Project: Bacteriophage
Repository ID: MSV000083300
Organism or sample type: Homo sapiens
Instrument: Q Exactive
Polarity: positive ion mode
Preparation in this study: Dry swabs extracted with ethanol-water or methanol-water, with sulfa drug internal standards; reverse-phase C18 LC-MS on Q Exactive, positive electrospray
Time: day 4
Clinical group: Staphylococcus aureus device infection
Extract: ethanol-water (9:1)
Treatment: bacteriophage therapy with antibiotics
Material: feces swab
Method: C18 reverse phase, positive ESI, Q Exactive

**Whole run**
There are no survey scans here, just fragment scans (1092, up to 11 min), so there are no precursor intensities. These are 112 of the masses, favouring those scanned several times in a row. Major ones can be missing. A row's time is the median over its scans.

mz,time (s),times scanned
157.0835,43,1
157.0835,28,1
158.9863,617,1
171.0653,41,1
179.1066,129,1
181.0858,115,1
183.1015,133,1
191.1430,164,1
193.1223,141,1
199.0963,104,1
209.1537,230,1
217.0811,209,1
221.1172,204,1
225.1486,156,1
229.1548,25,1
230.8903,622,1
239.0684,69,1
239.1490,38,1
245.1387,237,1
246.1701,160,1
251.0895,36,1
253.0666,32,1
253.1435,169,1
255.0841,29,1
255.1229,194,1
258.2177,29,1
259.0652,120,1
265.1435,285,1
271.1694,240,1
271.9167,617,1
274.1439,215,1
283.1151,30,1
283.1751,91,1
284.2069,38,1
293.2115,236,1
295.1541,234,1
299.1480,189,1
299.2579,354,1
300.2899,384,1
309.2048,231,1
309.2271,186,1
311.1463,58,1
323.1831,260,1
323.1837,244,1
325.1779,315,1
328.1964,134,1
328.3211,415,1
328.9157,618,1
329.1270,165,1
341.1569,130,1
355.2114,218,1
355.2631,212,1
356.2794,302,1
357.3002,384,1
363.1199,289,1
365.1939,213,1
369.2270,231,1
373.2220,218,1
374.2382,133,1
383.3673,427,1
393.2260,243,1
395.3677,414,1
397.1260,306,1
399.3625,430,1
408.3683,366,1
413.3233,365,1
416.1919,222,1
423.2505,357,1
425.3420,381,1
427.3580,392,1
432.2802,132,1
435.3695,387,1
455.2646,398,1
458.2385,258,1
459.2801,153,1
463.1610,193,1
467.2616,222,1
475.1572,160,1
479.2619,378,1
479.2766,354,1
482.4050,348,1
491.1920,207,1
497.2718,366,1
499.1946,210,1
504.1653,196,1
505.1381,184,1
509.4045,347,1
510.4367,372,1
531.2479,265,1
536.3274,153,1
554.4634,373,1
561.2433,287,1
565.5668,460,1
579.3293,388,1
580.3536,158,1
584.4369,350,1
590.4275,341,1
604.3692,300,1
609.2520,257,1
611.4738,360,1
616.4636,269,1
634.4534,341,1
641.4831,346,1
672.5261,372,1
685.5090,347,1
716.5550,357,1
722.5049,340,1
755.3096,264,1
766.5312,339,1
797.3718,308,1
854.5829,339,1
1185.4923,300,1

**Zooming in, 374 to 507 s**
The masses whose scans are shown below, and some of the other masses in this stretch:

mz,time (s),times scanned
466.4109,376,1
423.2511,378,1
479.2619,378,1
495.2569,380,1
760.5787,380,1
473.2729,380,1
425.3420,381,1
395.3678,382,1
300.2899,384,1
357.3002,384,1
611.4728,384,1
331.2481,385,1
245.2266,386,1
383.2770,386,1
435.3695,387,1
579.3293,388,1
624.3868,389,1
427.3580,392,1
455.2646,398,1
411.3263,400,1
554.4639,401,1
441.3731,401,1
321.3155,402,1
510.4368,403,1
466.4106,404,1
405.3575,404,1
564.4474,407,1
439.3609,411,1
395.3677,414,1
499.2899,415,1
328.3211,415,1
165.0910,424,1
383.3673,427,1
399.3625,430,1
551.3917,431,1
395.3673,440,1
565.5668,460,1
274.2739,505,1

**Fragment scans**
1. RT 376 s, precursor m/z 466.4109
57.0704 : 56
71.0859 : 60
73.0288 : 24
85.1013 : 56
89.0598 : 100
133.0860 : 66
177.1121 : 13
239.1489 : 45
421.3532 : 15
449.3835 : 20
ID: Precursor loses NH3 to 449.3835, C2H7N to 421.3532. Tentatively CCCCCCCCCCCCCCCOCCOCCOCCOCCOCCO or a related isomer (C25H52O6, [M+NH4]+). Likely class: Organooxygen compounds.

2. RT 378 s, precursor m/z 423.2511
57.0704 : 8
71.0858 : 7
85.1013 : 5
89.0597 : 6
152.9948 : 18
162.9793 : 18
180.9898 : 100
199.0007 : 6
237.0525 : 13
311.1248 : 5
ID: Fragments: 180.9898 C4H6O6P+, 152.9948 C3H6O5P+. Ion formula probably C20H40O7P+.
Chance of each structure for C20H39O7P [M+H]+:
(1,4-dioctoxy-1,4-dioxobutan-2-yl)phosphonic acid, CCCCCCCCOC(=O)CC(C(=O)OCCCCCCCC)P(=O)(O)O 13%
dibutyl 2-dibutoxyphosphorylbutanedioate, CCCCOC(=O)CC(C(=O)OCCCC)P(=O)(OCCCC)OCCCC 9%
not listed 78%

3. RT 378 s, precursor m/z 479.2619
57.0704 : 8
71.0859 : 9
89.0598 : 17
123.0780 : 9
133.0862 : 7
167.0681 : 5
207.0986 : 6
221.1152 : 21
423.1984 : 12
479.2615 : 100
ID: Precursor loses C4H8 to 423.1984. By mass alone: 133.0862 C6H13O3+, 89.0598 C4H9O2+, 71.0859 C5H11+, 57.0704 C4H9+. Often a marker: 133.0862 (polyethylene glycol unit), 89.0598 (polyethylene glycol unit); isomers are possible. Tentative formulas, best first: C24H40NaO8+, score 0.30. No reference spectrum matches.

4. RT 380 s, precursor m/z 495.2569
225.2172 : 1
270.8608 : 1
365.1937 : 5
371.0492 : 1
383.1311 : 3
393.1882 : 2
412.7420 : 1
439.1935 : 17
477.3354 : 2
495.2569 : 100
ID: Precursor loses C4H8 to 439.1935. Ion C24H40NaO9+, likely [M+Na]+ of C24H40O9; structure open. This ion alone may not settle the call.

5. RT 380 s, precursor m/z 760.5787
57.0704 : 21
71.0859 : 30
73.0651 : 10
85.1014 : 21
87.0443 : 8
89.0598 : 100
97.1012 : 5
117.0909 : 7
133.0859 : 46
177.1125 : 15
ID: Tentatively CCCCCCCCCCCCCCOCCOCCOCCOCCOCCOCCOCCOCCOCCOCCOCCOCCO or a related isomer (C38H78O13, [M+NH4]+). Likely class: Organooxygen compounds.

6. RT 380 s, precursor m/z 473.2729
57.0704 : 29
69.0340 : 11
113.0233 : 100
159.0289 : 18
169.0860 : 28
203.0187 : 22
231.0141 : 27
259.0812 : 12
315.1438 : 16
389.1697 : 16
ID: Peaks explained: 231.0141 C8H7O8+, 203.0187 C7H7O7+, 169.0860 C9H13O3+, 159.0289 C6H7O5+, 113.0233 C5H5O3+, 57.0704 C4H9+. Ion C24H41O9+, likely [M+H]+ of C24H40O9; structure open. Likely class: Carboxylic acids and derivatives.
Chance of each structure for C24H40O9 [M+H]+:
tetrabutyl oxolane-2,3,4,5-tetracarboxylate, CCCCOC(=O)C1OC(C(=O)OCCCC)C(C(=O)OCCCC)C1C(=O)OCCCC 15%
tetrakis(2-methylpropyl) oxolane-2,3,4,5-tetracarboxylate, CC(C)COC(=O)C1OC(C(=O)OCC(C)C)C(C(=O)OCC(C)C)C1C(=O)OCC(C)C 13%
not listed 72%

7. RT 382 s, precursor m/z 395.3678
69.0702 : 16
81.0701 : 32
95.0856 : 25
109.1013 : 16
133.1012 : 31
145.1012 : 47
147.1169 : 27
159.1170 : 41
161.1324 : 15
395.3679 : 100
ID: Assigned product ions: 159.1170 C12H15+, 147.1169 C11H15+, 145.1012 C11H13+, 133.1012 C10H13+, 95.0856 C7H11+, 81.0701 C6H9+. Ion C29H47+, likely [M+H-2H2O]+ of C29H50O2; structure open. Likely class: Steroids and steroid derivatives.

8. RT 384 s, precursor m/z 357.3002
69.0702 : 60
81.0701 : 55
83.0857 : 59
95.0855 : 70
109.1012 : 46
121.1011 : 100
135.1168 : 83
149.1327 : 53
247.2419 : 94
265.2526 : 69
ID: Fragment formulas: 247.2419 C18H31+, 135.1168 C10H15+, 121.1011 C9H13+. A weak lead: MG 18:1, C21H40O4, [M+H]+.

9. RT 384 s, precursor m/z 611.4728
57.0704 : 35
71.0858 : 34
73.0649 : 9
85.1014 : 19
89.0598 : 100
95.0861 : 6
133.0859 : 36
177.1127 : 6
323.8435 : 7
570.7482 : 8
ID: Tentatively CCCCCCCCCCCCCCOCCOCCOCCOCCOCCOCCOCCOCCOCCO or a related isomer (C32H66O10, [M+H]+). Likely class: Organooxygen compounds.

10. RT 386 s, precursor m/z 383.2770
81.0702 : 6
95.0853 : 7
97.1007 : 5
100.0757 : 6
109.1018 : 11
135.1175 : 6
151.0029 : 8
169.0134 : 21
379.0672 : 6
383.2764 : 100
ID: By mass alone: 135.1175 C10H15+, 109.1018 C8H13+, 100.0757 C5H10NO+, 95.0853 C7H11+, 81.0702 C6H9+. No formula scored well. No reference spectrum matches.

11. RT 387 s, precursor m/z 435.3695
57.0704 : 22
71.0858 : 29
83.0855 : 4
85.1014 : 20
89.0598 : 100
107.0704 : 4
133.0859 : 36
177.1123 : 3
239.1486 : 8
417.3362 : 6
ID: Assigned product ions: 71.0858 C5H11+, 57.0704 C4H9+. Tentatively CCCCCCCCCCCCCCOCCOCCOCCOCCOCCO or a related isomer (C24H50O6, [M+H]+). Likely class: Organooxygen compounds.

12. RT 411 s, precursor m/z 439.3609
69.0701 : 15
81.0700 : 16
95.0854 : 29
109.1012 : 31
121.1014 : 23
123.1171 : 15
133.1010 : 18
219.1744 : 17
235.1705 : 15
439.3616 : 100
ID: By mass alone: 133.1010 C10H13+, 121.1014 C9H13+, 109.1012 C8H13+, 95.0854 C7H11+, 81.0700 C6H9+. No formula scored well. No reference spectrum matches.

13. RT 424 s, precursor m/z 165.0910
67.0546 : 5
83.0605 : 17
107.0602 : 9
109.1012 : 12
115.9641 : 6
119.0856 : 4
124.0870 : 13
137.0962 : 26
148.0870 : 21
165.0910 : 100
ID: Precursor loses CO to 137.0962, CH2O2 to 119.0856. Ion C10H13O2+, likely [M+H]+ of C10H12O2; structure open.

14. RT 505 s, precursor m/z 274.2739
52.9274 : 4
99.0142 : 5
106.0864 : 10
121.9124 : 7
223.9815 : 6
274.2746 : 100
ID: Composition C16H36NO2+; not identified further.

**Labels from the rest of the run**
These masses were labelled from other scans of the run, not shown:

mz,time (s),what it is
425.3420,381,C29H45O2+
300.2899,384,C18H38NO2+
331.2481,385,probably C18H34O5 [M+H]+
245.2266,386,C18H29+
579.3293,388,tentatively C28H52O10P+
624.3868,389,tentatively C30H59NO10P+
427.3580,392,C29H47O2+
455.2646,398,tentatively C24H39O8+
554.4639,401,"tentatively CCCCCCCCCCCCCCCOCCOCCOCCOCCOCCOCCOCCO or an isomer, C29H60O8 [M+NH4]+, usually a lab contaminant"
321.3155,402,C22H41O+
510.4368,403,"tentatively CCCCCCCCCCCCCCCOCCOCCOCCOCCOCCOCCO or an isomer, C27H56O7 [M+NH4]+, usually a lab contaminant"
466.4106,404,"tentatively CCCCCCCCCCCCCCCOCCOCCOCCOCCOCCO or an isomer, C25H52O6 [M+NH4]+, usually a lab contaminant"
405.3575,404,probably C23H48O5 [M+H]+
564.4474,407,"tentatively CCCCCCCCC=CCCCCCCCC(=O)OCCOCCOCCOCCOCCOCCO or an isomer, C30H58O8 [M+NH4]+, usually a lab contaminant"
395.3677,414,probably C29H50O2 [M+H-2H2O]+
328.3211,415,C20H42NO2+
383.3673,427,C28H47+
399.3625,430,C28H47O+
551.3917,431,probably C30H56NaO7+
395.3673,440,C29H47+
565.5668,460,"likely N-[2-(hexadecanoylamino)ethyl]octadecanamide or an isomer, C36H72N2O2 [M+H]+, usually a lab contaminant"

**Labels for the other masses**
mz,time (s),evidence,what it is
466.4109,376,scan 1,"tentatively CCCCCCCCCCCCCCCOCCOCCOCCOCCOCCO or an isomer, C25H52O6 [M+NH4]+, usually a lab contaminant"
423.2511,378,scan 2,tentatively C20H40O7P+
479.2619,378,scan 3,unknown
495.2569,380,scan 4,probably C24H40O9 [M+Na]+
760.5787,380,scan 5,"tentatively CCCCCCCCCCCCCCOCCOCCOCCOCCOCCOCCOCCOCCOCCOCCOCCOCCO or an isomer, C38H78O13 [M+NH4]+, usually a lab contaminant"
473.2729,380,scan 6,probably C24H40O9 [M+H]+
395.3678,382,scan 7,probably C29H50O2 [M+H-2H2O]+
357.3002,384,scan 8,"tentatively MG 18:1, C21H40O4 [M+H]+"
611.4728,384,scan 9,"tentatively CCCCCCCCCCCCCCOCCOCCOCCOCCOCCOCCOCCOCCOCCO or an isomer, C32H66O10 [M+H]+, usually a lab contaminant"
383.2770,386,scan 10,unknown
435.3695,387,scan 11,"tentatively CCCCCCCCCCCCCCOCCOCCOCCOCCOCCO or an isomer, C24H50O6 [M+H]+, usually a lab contaminant"
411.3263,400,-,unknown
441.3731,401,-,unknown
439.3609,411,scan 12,unknown
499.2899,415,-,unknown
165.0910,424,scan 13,probably C10H12O2 [M+H]+
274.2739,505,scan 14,probably C16H36NO2+